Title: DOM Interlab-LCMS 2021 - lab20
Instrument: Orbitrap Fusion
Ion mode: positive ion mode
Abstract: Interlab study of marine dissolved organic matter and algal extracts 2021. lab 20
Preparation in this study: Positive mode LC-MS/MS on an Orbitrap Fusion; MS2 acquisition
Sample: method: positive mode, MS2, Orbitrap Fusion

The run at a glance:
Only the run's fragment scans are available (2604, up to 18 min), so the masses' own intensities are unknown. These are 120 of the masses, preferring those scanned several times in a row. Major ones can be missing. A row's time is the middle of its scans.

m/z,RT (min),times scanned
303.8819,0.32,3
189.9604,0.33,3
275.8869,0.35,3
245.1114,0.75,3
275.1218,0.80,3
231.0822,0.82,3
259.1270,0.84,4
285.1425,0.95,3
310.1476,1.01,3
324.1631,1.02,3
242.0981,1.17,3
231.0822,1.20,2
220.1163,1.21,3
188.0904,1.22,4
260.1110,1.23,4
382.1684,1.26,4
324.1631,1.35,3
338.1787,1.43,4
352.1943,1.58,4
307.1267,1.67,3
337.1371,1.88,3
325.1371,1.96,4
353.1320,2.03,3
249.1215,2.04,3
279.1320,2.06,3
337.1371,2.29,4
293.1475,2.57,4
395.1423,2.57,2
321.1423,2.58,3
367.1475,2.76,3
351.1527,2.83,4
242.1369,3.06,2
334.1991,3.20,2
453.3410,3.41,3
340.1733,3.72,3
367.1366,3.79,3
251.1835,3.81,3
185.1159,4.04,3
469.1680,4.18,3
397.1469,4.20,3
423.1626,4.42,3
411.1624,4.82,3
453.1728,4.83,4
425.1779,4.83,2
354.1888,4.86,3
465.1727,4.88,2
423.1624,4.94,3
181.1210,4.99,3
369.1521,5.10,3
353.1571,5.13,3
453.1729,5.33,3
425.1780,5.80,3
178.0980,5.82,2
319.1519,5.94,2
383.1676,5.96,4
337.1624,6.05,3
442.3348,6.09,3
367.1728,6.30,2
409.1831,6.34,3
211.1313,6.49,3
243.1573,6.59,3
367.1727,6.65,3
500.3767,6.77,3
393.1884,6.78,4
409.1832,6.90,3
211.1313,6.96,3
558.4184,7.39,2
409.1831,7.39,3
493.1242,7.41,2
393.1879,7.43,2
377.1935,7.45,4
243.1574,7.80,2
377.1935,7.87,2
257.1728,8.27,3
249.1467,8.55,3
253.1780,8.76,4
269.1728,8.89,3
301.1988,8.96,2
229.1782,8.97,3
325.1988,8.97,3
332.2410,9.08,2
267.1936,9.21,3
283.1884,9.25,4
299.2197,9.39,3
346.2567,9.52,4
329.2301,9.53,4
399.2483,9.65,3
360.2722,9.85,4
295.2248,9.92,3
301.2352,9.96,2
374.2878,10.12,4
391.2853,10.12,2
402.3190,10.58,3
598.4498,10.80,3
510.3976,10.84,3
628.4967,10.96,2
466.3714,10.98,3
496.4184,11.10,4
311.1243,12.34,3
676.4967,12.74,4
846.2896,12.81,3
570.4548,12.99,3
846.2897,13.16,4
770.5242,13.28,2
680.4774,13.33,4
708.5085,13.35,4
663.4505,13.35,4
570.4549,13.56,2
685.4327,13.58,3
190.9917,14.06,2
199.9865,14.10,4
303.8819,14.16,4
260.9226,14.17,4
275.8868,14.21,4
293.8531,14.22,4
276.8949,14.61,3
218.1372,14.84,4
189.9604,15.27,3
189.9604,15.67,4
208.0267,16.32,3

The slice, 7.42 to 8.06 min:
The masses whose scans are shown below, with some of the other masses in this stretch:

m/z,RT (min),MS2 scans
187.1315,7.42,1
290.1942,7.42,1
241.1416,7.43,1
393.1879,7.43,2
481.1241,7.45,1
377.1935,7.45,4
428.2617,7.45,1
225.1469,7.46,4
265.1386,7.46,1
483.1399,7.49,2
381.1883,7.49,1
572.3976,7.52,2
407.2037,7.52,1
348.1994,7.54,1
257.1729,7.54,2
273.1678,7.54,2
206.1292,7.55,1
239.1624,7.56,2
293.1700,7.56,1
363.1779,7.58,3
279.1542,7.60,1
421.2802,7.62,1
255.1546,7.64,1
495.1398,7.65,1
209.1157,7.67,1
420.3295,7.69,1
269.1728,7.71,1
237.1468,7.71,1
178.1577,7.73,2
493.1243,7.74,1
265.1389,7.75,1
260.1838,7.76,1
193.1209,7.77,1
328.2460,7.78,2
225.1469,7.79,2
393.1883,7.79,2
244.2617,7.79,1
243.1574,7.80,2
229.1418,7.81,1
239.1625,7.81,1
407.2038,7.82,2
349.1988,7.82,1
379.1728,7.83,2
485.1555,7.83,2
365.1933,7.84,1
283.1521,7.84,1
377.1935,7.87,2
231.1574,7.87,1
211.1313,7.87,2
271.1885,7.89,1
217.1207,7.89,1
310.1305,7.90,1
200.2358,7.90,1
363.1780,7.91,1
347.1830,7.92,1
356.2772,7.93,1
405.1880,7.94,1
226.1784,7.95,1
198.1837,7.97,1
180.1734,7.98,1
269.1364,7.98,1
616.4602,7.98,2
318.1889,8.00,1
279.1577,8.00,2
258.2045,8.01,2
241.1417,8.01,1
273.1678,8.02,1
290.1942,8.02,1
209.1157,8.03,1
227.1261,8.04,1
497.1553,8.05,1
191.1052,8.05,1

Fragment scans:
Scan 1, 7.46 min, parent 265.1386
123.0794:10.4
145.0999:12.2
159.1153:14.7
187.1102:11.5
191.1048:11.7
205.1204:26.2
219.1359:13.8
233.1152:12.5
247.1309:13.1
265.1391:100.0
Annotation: By mass alone: 123.0794 C8H11O+. No confident formula. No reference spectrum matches.

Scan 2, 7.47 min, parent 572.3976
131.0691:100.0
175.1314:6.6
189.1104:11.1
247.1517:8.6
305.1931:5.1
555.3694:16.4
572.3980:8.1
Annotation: C27H58NO11+; most likely C27H54O11 as [M+NH4]+. No structure assigned. Confidence 0.78.
Structure candidates for C27H54O11 [M+NH4]+, most likely first:
  CC(O)COC(C)COC(C)COC(C)COC(C)COC(C)COC(C)COC(C)COC(C)C(=O)O (in silico), p=11%
  CC(O)COC(C)COC(C)COC(C)COC(C)COC(C)COC(C)COC(C)COCCC(=O)O, p=5%
  CC(O)COC(C)COC(C)COC(C)C(=O)OC(C)COC(C)COC(C)COC(C)COC(C)CO, p=3%
  other, p=81%
Peak formulas, by exact mass:
  572.3980 C27H58NO11+ precursor
  555.3694 C27H55O11+ (loss of NH3)
  305.1931 C15H29O6+
  247.1517 C12H23O5+
  189.1104 C9H17O4+
  175.1314 C9H19O3+
  131.0691 C6H11O3+

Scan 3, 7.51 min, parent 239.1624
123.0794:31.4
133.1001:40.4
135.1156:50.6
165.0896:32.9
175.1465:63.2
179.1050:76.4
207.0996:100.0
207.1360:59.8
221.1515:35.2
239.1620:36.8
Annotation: The ion is C14H23O3+. Confidence 0.99.
Peak formulas, by exact mass:
  239.1620 C14H23O3+ precursor
  221.1515 C14H21O2+ (loss of H2O)
  207.1360 C13H19O2+ (loss of CH4O)
  179.1050 C11H15O2+ (loss of C3H8O)
  175.1465 C13H19+ (loss of CH2O2 + H2O)
  165.0896 C10H13O2+ (loss of C4H10O)
  135.1156 C10H15+
  133.1001 C10H13+
  123.0794 C8H11O+

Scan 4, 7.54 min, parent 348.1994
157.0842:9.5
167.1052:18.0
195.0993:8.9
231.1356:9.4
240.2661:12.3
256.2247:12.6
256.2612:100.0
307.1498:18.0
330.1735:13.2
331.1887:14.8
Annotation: By mass alone: 167.1052 C10H15O2+, 157.0842 C8H13O3+. No confident formula. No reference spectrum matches.

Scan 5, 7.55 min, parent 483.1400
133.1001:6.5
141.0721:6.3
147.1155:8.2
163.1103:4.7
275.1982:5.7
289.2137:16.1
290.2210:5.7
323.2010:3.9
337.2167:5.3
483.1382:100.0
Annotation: By mass alone: 163.1103 C11H15O+, 147.1155 C11H15+, 133.1001 C10H13+. No confident formula. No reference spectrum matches.

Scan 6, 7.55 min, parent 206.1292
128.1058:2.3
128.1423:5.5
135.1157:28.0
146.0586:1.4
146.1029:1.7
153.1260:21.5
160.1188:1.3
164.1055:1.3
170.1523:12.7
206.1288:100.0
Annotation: Precursor loses HCl to 170.1523. By mass alone: 170.1523 C10H20NO+, 153.1260 C10H17O+, 135.1157 C10H15+, 128.1423 C8H18N+, 128.1058 C7H14NO+. No confident formula. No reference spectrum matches.

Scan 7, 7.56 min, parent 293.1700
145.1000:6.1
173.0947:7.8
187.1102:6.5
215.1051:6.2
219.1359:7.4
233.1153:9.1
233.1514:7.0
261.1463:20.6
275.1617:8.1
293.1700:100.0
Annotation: Ion formula probably C15H26NaO4+. The call may need more than this one scan. Confidence 0.56.
Peak formulas, by exact mass:
  293.1700 C15H26NaO4+ precursor
  233.1514 C15H21O2+
  219.1359 C14H19O2+
  187.1102 C13H15O+
  173.0947 C12H13O+
  145.1000 C11H13+

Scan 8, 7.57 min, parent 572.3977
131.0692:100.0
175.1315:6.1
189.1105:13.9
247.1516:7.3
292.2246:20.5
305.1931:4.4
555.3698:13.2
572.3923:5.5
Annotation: Ion formula probably C27H58NO11+. Confidence 0.78.
Peak formulas, by exact mass:
  572.3923 C27H58NO11+ precursor
  555.3698 C27H55O11+ (loss of NH3)
  305.1931 C15H29O6+
  292.2246 C18H30NO2+
  247.1516 C12H23O5+
  189.1105 C9H17O4+
  175.1315 C9H19O3+
  131.0692 C6H11O3+

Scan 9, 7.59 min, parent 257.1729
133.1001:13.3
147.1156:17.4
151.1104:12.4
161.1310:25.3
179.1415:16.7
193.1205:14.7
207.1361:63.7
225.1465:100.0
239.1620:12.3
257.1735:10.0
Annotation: The ion is C14H25O4+. Confidence 1.00.
Peak formulas, by exact mass:
  257.1735 C14H25O4+ precursor
  239.1620 C14H23O3+ (loss of H2O)
  225.1465 C13H21O3+ (loss of CH4O)
  207.1361 C13H19O2+
  193.1205 C12H17O2+
  179.1415 C12H19O+ (loss of C2H6O3)
  161.1310 C12H17+
  151.1104 C10H15O+
  147.1156 C11H15+
  133.1001 C10H13+

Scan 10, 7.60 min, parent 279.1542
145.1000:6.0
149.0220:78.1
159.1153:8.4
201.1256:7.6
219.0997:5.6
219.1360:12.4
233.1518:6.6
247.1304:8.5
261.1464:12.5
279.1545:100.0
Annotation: Ranked ion formulas (unconfirmed): C14H24NaO4+, score 0.11. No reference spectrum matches.

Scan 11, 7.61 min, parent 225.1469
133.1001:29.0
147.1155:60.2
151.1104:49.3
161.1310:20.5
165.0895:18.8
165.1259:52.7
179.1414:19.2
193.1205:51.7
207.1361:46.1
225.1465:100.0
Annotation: The ion is C13H21O3+. Confidence 1.00.
Peak formulas, by exact mass:
  225.1465 C13H21O3+ precursor
  207.1361 C13H19O2+ (loss of H2O)
  193.1205 C12H17O2+ (loss of CH4O)
  179.1414 C12H19O+ (loss of CH2O2)
  165.1259 C11H17O+ (loss of C2H4O2)
  165.0895 C10H13O2+ (loss of C3H8O)
  161.1310 C12H17+ (loss of CH2O2 + H2O)
  151.1104 C10H15O+ (loss of C3H6O2)
  147.1155 C11H15+ (loss of C2H6O3)
  133.1001 C10H13+ (loss of C3H8O3)

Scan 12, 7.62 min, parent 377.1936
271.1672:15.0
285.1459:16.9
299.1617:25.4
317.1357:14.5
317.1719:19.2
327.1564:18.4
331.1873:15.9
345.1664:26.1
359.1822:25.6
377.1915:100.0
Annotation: The ion is C21H29O6+. Confidence 1.00.
Peak formulas, by exact mass:
  377.1915 C21H29O6+ precursor
  359.1822 C21H27O5+ (loss of H2O)
  345.1664 C20H25O5+ (loss of CH4O)
  331.1873 C20H27O4+ (loss of CH2O2)
  327.1564 C20H23O4+
  317.1719 C19H25O4+ (loss of C2H4O2)
  317.1357 C18H21O5+ (loss of C3H8O)
  299.1617 C19H23O3+ (loss of C2H6O3)
  285.1459 C18H21O3+ (loss of C3H8O3)
  271.1672 C18H23O2+

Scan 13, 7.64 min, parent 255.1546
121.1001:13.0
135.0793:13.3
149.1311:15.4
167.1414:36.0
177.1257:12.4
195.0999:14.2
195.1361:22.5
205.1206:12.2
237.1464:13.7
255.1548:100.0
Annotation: No confident formula. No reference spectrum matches.

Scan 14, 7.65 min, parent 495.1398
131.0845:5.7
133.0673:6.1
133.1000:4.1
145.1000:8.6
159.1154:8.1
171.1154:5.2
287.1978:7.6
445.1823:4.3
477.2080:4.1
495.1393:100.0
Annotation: By mass alone: 171.1154 C13H15+, 159.1154 C12H15+, 145.1000 C11H13+, 133.1000 C10H13+, 131.0845 C10H11+. Ranked ion formulas (unconfirmed): C22H27N2O9S+, score 0.19. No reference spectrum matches.

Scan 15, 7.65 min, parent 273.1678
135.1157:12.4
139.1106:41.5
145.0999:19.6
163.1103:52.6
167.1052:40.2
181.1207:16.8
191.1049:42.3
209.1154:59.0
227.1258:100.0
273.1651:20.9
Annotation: C14H25O5+; most likely C14H24O5 as [M+H]+. No structure assigned. Confidence 0.98.
Peak formulas, by exact mass:
  273.1651 C14H25O5+ precursor
  227.1258 C12H19O4+ (loss of C2H6O)
  209.1154 C12H17O3+
  191.1049 C12H15O2+
  181.1207 C11H17O2+ (loss of C3H8O3)
  167.1052 C10H15O2+
  163.1103 C11H15O+
  145.0999 C11H13+
  139.1106 C9H15O+
  135.1157 C10H15+

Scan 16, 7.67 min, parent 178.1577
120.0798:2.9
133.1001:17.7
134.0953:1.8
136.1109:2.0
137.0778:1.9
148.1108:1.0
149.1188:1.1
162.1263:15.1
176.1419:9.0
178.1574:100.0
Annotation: C12H20N+; most likely C12H19N as [M+H]+. No structure assigned. Confidence 0.98. Likely class: Benzene and substituted derivatives.
Structure candidates for C12H19N [M+H]+, most likely first:
  2,6-Diisopropylaniline, CC(C)c1cccc(C(C)C)c1N, p=31%
  other, p=69%
Peak formulas, by exact mass:
  178.1574 C12H20N+ precursor
  162.1263 C11H16N+ (loss of CH4)
  148.1108 C10H14N+ (loss of C2H6)
  136.1109 C9H14N+ (loss of C3H6)
  134.0953 C9H12N+ (loss of C3H8)
  133.1001 C10H13+ (loss of C2H7N)
  120.0798 C8H10N+ (loss of C4H10)

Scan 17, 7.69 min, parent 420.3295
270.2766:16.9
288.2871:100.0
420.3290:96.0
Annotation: Precursor loses C5H8O4 to 288.2871. Ranked ion formulas (unconfirmed): C22H46NO6+, score 0.75. Assuming C22H46NO6+: assigned product ions: 288.2871 C17H38NO2+, 270.2766 C17H36NO+. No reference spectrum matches.

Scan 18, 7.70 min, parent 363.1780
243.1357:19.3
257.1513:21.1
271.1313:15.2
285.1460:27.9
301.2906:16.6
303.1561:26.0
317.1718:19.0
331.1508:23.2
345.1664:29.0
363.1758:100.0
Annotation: C20H27O6+; most likely C20H26O6 as [M+H]+. No structure assigned. Confidence 0.87.
Peak formulas, by exact mass:
  363.1758 C20H27O6+ precursor
  345.1664 C20H25O5+ (loss of H2O)
  331.1508 C19H23O5+ (loss of CH4O)
  317.1718 C19H25O4+ (loss of CH2O2)
  303.1561 C18H23O4+ (loss of C2H4O2)
  285.1460 C18H21O3+ (loss of C2H6O3)
  271.1313 C17H19O3+ (loss of C3H8O3)
  257.1513 C17H21O2+
  243.1357 C16H19O2+

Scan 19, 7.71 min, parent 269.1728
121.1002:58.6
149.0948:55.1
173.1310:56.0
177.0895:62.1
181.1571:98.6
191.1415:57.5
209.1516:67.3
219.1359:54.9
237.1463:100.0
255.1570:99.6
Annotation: C15H25O4+; most likely C15H24O4 as [M+H]+. No structure assigned. Confidence 0.89.
Peak formulas, by exact mass:
  255.1570 C14H23O4+ (loss of CH2)
  237.1463 C14H21O3+ (loss of CH4O)
  219.1359 C14H19O2+
  209.1516 C13H21O2+ (loss of C2H4O2)
  191.1415 C13H19O+ (loss of C2H6O3)
  181.1571 C12H21O+ (loss of C3H4O3)
  173.1310 C13H17+
  149.0948 C10H13O+
  121.1002 C9H13+

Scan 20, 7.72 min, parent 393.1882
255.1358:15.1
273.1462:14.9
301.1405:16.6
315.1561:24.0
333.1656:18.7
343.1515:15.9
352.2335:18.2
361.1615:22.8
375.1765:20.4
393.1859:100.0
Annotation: C21H29O7+; most likely C21H28O7 as [M+H]+. No structure assigned. Confidence 0.74.
Peak formulas, by exact mass:
  393.1859 C21H29O7+ precursor
  375.1765 C21H27O6+ (loss of H2O)
  361.1615 C20H25O6+ (loss of CH4O)
  343.1515 C20H23O5+
  315.1561 C19H23O4+ (loss of C2H6O3)
  301.1405 C18H21O4+ (loss of C3H8O3)
  273.1462 C17H21O3+
  255.1358 C17H19O2+

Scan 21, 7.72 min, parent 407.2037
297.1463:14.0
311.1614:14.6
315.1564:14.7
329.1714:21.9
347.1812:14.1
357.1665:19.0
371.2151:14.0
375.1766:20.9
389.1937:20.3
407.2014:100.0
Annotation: C22H31O7+; most likely C22H30O7 as [M+H]+. No structure assigned. Confidence 0.93.
Peak formulas, by exact mass:
  407.2014 C22H31O7+ precursor
  389.1937 C22H29O6+ (loss of H2O)
  375.1766 C21H27O6+ (loss of CH4O)
  357.1665 C21H25O5+
  347.1812 C20H27O5+ (loss of C2H4O2)
  329.1714 C20H25O4+ (loss of C2H6O3)
  315.1564 C19H23O4+ (loss of C3H8O3)
  311.1614 C20H23O3+
  297.1463 C19H21O3+

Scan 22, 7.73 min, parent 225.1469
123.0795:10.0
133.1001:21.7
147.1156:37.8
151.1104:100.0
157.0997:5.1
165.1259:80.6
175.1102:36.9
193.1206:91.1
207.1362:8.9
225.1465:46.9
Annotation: The ion is C13H21O3+. Confidence 1.00.
Peak formulas, by exact mass:
  225.1465 C13H21O3+ precursor
  207.1362 C13H19O2+ (loss of H2O)
  193.1206 C12H17O2+ (loss of CH4O)
  175.1102 C12H15O+
  165.1259 C11H17O+ (loss of C2H4O2)
  157.0997 C12H13+
  151.1104 C10H15O+ (loss of C3H6O2)
  147.1156 C11H15+ (loss of C2H6O3)
  133.1001 C10H13+ (loss of C3H8O3)
  123.0795 C8H11O+

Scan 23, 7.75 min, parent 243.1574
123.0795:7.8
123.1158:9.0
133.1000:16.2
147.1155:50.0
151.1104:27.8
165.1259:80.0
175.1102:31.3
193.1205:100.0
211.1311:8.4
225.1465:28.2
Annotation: C13H23O4+; most likely C13H22O4 as [M+H]+. No structure assigned. Confidence 0.95.
Peak formulas, by exact mass:
  225.1465 C13H21O3+ (loss of H2O)
  211.1311 C12H19O3+ (loss of CH4O)
  193.1205 C12H17O2+
  175.1102 C12H15O+
  165.1259 C11H17O+ (loss of C2H6O3)
  151.1104 C10H15O+ (loss of C3H8O3)
  147.1155 C11H15+
  133.1000 C10H13+
  123.1158 C9H15+
  123.0795 C8H11O+

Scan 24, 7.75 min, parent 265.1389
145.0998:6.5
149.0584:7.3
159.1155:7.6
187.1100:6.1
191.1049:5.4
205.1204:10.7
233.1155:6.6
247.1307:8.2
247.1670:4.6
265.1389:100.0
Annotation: Comes out with scan 23, and the two masses fit one molecule, C13H22O4, as [M+H]+ there and [M+Na]+ here. That would make the ion C13H22NaO4+.
Peak formulas, by exact mass:
  265.1389 C13H22NaO4+ precursor
  205.1204 C13H17O2+
  191.1049 C12H15O2+
  187.1100 C13H15O+
  159.1155 C12H15+
  145.0998 C11H13+

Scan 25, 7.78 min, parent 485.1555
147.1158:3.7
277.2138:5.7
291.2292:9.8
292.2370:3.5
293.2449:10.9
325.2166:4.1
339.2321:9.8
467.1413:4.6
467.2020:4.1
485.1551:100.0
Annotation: By mass alone: 147.1158 C11H15+. No confident formula. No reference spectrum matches.

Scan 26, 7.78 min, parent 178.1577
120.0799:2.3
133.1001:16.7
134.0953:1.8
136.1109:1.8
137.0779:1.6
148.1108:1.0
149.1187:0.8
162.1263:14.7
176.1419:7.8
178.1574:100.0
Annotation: C12H20N+; most likely C12H19N as [M+H]+. No structure assigned. Confidence 0.98. Likely class: Benzene and substituted derivatives.
Structure candidates for C12H19N [M+H]+, most likely first:
  2,6-Diisopropylaniline, CC(C)c1cccc(C(C)C)c1N, p=31%
  other, p=69%
Peak formulas, by exact mass:
  178.1574 C12H20N+ precursor
  162.1263 C11H16N+ (loss of CH4)
  148.1108 C10H14N+ (loss of C2H6)
  136.1109 C9H14N+ (loss of C3H6)
  134.0953 C9H12N+ (loss of C3H8)
  133.1001 C10H13+ (loss of C2H7N)
  120.0799 C8H10N+ (loss of C4H10)

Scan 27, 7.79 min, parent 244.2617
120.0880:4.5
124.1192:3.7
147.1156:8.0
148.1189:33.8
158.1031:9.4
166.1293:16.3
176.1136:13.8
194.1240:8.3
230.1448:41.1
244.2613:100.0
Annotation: Ion formula probably C15H34NO+. Much of the strong signal is not assigned to this ion.

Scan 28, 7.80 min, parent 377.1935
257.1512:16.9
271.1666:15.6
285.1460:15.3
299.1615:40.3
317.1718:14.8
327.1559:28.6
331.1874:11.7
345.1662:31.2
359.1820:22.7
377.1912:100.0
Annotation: C21H29O6+; most likely C21H28O6 as [M+H]+. No structure assigned. Confidence 0.88.
Peak formulas, by exact mass:
  377.1912 C21H29O6+ precursor
  359.1820 C21H27O5+ (loss of H2O)
  345.1662 C20H25O5+ (loss of CH4O)
  331.1874 C20H27O4+ (loss of CH2O2)
  327.1559 C20H23O4+
  317.1718 C19H25O4+ (loss of C2H4O2)
  299.1615 C19H23O3+ (loss of C2H6O3)
  285.1460 C18H21O3+ (loss of C3H8O3)
  271.1666 C18H23O2+
  257.1512 C17H21O2+

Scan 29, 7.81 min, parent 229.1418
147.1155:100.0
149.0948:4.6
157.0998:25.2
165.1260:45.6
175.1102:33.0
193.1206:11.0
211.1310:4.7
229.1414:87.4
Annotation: The ion is C12H21O4+. Confidence 1.00.
Peak formulas, by exact mass:
  229.1414 C12H21O4+ precursor
  211.1310 C12H19O3+ (loss of H2O)
  193.1206 C12H17O2+ (loss of 2 H2O)
  175.1102 C12H15O+ (loss of 3 H2O)
  165.1260 C11H17O+ (loss of CH2O2 + H2O)
  157.0998 C12H13+
  149.0948 C10H13O+
  147.1155 C11H15+

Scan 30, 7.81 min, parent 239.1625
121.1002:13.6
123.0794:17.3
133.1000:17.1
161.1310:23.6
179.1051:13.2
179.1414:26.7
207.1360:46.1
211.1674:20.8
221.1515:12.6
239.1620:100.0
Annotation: The ion is C14H23O3+. Confidence 1.00.
Peak formulas, by exact mass:
  239.1620 C14H23O3+ precursor
  221.1515 C14H21O2+ (loss of H2O)
  211.1674 C13H23O2+ (loss of CO)
  207.1360 C13H19O2+ (loss of CH4O)
  179.1414 C12H19O+ (loss of C2H4O2)
  179.1051 C11H15O2+ (loss of C3H8O)
  161.1310 C12H17+ (loss of C2H6O3)
  133.1000 C10H13+
  123.0794 C8H11O+
  121.1002 C9H13+

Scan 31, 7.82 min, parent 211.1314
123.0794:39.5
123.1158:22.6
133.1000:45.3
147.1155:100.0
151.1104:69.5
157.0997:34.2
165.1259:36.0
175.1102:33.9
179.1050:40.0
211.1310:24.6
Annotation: The ion is C12H19O3+. Confidence 1.00.
Peak formulas, by exact mass:
  211.1310 C12H19O3+ precursor
  179.1050 C11H15O2+ (loss of CH4O)
  175.1102 C12H15O+ (loss of 2 H2O)
  165.1259 C11H17O+ (loss of CH2O2)
  157.0997 C12H13+ (loss of 3 H2O)
  151.1104 C10H15O+ (loss of C2H4O2)
  147.1155 C11H15+ (loss of CH2O2 + H2O)
  133.1000 C10H13+ (loss of C2H6O3)
  123.1158 C9H15+ (loss of C3H4O3)
  123.0794 C8H11O+ (loss of C4H8O2)

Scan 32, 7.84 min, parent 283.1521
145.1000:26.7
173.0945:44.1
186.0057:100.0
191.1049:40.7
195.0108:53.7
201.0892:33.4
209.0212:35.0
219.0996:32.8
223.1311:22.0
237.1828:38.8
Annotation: Ion formula probably C15H23O5+. Confidence 0.84.
Peak formulas, by exact mass:
  223.1311 C13H19O3+ (loss of C2H4O2)
  219.0996 C13H15O3+
  201.0892 C13H13O2+
  191.1049 C12H15O2+ (loss of C3H8O3)
  173.0945 C12H13O+
  145.1000 C11H13+

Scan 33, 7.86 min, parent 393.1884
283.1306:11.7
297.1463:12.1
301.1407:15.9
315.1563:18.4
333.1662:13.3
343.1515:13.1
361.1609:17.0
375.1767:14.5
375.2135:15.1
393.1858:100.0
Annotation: C21H29O7+; most likely C21H28O7 as [M+H]+. No structure assigned. Confidence 0.82.
Peak formulas, by exact mass:
  393.1858 C21H29O7+ precursor
  375.1767 C21H27O6+ (loss of H2O)
  361.1609 C20H25O6+ (loss of CH4O)
  343.1515 C20H23O5+
  333.1662 C19H25O5+ (loss of C2H4O2)
  315.1563 C19H23O4+ (loss of C2H6O3)
  301.1407 C18H21O4+ (loss of C3H8O3)
  297.1463 C19H21O3+
  283.1306 C18H19O3+

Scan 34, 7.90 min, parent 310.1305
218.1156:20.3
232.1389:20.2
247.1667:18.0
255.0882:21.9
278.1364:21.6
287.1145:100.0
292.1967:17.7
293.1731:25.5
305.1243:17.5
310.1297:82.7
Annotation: No confident formula. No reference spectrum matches.

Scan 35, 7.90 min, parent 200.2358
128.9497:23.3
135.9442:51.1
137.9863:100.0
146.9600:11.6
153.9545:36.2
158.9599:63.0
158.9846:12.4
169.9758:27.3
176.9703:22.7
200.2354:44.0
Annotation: Likely inorganic or metal-containing ion. Confidence 0.80.

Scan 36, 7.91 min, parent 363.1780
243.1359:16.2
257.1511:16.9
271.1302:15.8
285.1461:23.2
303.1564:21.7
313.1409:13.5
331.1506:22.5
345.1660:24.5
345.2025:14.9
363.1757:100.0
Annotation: C20H27O6+; most likely C20H26O6 as [M+H]+. No structure assigned. Confidence 0.88.
Peak formulas, by exact mass:
  363.1757 C20H27O6+ precursor
  345.1660 C20H25O5+ (loss of H2O)
  331.1506 C19H23O5+ (loss of CH4O)
  313.1409 C19H21O4+
  303.1564 C18H23O4+ (loss of C2H4O2)
  285.1461 C18H21O3+ (loss of C2H6O3)
  271.1302 C17H19O3+ (loss of C3H8O3)
  257.1511 C17H21O2+
  243.1359 C16H19O2+

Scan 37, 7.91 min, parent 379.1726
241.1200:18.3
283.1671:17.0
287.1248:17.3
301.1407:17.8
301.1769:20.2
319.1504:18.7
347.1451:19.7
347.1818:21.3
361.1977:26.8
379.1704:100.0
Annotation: C20H27O7+; most likely C20H26O7 as [M+H]+. No structure assigned. Confidence 0.84.
Peak formulas, by exact mass:
  379.1704 C20H27O7+ precursor
  347.1451 C19H23O6+ (loss of CH4O)
  319.1504 C18H23O5+ (loss of C2H4O2)
  301.1769 C19H25O3+ (loss of CH2O4)
  301.1407 C18H21O4+ (loss of C2H6O3)
  287.1248 C17H19O4+ (loss of C3H8O3)
  283.1671 C19H23O2+ (loss of CH4O5)
  241.1200 C16H17O2+

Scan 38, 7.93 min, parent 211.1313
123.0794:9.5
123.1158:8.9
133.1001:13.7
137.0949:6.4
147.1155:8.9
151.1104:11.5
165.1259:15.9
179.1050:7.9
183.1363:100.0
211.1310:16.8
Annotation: The ion is C12H19O3+. Confidence 1.00.
Peak formulas, by exact mass:
  211.1310 C12H19O3+ precursor
  183.1363 C11H19O2+ (loss of CO)
  179.1050 C11H15O2+ (loss of CH4O)
  165.1259 C11H17O+ (loss of CH2O2)
  151.1104 C10H15O+ (loss of C2H4O2)
  147.1155 C11H15+ (loss of CH2O2 + H2O)
  137.0949 C9H13O+ (loss of C3H6O2)
  133.1001 C10H13+ (loss of C2H6O3)
  123.1158 C9H15+ (loss of C3H4O3)
  123.0794 C8H11O+ (loss of C4H8O2)

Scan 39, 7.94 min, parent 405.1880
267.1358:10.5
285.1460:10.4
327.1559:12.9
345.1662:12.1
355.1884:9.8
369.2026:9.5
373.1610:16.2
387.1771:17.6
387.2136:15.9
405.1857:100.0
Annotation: C22H29O7+; most likely C22H28O7 as [M+H]+. No structure assigned. Confidence 0.86.
Peak formulas, by exact mass:
  405.1857 C22H29O7+ precursor
  387.1771 C22H27O6+ (loss of H2O)
  373.1610 C21H25O6+ (loss of CH4O)
  345.1662 C20H25O5+ (loss of C2H4O2)
  327.1559 C20H23O4+ (loss of C2H6O3)
  285.1460 C18H21O3+
  267.1358 C18H19O2+

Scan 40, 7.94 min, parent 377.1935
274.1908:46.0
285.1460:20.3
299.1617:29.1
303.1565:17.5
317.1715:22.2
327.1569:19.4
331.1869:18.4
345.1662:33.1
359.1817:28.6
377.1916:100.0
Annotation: C21H29O6+; most likely C21H28O6 as [M+H]+. No structure assigned. Confidence 0.87.
Peak formulas, by exact mass:
  377.1916 C21H29O6+ precursor
  359.1817 C21H27O5+ (loss of H2O)
  345.1662 C20H25O5+ (loss of CH4O)
  331.1869 C20H27O4+ (loss of CH2O2)
  327.1569 C20H23O4+
  317.1715 C19H25O4+ (loss of C2H4O2)
  303.1565 C18H23O4+ (loss of C3H6O2)
  299.1617 C19H23O3+ (loss of C2H6O3)
  285.1460 C18H21O3+ (loss of C3H8O3)
  274.1908 C18H26O2+•

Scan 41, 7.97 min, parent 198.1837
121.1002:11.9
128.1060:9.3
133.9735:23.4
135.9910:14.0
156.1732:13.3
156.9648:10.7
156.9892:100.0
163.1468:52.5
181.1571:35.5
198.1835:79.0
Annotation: Ion formula probably C12H24NO+. Possibly formed in the source.

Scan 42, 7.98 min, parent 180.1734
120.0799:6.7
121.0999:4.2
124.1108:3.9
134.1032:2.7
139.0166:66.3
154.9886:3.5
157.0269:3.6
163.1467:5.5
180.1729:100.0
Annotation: Ion formula probably C12H22N+. Another ion of the same compound would help confirm this.

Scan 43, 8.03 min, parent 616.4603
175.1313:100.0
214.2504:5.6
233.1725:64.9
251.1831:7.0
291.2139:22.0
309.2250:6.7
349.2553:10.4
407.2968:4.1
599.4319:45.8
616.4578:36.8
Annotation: Likely PPG (10), CC(O)COC(C)COC(C)COC(C)COC(C)COC(C)COC(C)COC(C)COC(C)COC(C)CO or a close isomer (C30H62O11, [M+NH4]+). Confidence 0.71.
Structure candidates for C30H62O11 [M+NH4]+, most likely first:
  PPG (10), CC(O)COC(C)COC(C)COC(C)COC(C)COC(C)COC(C)COC(C)COC(C)COC(C)CO, p=28%
  other, p=72%
Peak formulas, by exact mass:
  616.4578 C30H66NO11+ precursor
  599.4319 C30H63O11+ (loss of NH3)
  309.2250 C15H33O6+
  291.2139 C15H31O5+
  251.1831 C12H27O5+
  233.1725 C12H25O4+
  214.2504 C14H32N+
  175.1313 C9H19O3+

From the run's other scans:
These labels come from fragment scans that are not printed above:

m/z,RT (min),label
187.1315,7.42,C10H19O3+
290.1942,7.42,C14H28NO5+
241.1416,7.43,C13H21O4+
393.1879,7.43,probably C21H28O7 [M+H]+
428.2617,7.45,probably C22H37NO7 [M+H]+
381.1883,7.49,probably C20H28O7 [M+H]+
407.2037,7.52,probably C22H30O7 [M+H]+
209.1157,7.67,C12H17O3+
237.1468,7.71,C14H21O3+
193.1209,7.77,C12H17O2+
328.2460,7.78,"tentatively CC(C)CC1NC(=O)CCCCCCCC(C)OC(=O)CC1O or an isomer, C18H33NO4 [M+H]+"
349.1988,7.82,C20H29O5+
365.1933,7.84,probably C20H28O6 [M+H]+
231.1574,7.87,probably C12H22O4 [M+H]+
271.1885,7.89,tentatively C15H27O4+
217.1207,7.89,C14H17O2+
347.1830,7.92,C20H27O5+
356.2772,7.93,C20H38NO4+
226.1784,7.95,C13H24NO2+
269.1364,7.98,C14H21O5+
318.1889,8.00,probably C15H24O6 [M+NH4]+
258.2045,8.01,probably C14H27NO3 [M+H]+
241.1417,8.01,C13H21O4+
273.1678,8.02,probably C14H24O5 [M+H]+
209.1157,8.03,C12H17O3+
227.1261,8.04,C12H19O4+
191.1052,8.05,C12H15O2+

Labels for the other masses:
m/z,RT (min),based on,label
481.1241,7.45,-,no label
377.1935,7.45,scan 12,C21H29O6+
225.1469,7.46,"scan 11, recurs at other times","C13H21O3+ (perhaps background, or a peak's tail)"
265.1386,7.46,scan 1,no label
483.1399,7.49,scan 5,no label
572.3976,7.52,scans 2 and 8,probably C27H54O11 [M+NH4]+
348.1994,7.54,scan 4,no label
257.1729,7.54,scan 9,C14H25O4+
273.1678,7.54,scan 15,probably C14H24O5 [M+H]+
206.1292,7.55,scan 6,no label
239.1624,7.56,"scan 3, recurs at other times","C14H23O3+ (perhaps background, or a peak's tail)"
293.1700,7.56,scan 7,tentatively C15H26NaO4+
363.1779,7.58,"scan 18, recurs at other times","probably C20H26O6 [M+H]+ (perhaps background, or a peak's tail)"
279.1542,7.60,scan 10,no label
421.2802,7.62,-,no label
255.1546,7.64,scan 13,no label
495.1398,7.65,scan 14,no label
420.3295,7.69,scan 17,no label
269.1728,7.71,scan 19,probably C15H24O4 [M+H]+
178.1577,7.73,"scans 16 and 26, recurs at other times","probably C12H19N [M+H]+ (perhaps background, or a peak's tail)"
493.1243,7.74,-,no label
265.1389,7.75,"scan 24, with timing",probably [M+Na]+ of the molecule that gives 243.1574 (C13H22O4)
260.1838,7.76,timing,probably [M+NH4]+ of the molecule that gives 243.1574 (C13H22O4)
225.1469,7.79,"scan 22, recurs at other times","C13H21O3+ (perhaps background, or a peak's tail)"
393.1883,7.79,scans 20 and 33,probably C21H28O7 [M+H]+
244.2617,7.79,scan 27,tentatively C15H34NO+ (the spectrum may be mixed)
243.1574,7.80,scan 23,probably C13H22O4 [M+H]+
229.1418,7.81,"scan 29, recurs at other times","C12H21O4+ (perhaps background, or a peak's tail)"
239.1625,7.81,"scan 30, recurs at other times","C14H23O3+ (perhaps background, or a peak's tail)"
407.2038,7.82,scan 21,probably C22H30O7 [M+H]+
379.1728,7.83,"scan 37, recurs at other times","probably C20H26O7 [M+H]+ (perhaps background, or a peak's tail)"
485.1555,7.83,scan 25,no label
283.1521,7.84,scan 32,tentatively C15H23O5+
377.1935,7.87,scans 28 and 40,probably C21H28O6 [M+H]+
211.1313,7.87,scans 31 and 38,C12H19O3+
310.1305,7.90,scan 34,no label
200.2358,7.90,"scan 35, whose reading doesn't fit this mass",no label
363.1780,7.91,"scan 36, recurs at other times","probably C20H26O6 [M+H]+ (perhaps background, or a peak's tail)"
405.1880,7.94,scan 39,probably C22H28O7 [M+H]+
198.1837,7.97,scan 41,tentatively C12H24NO+
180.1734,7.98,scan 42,tentatively C12H22N+
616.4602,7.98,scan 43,"likely PPG (10) or an isomer, C30H62O11 [M+NH4]+, usually a lab contaminant"
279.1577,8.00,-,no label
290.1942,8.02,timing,probably [M+NH4]+ of the molecule that gives 273.1678 (C14H24O5)
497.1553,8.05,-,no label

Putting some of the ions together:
- At 7.80 min, 3 masses probably come from one molecule, C13H22O4: 243.1574 [M+H]+, 265.1389 [M+Na]+ and 260.1838 [M+NH4]+.
- At 8.02 min, 2 masses probably come from one molecule, C14H24O5: 273.1678 [M+H]+ and 290.1942 [M+NH4]+.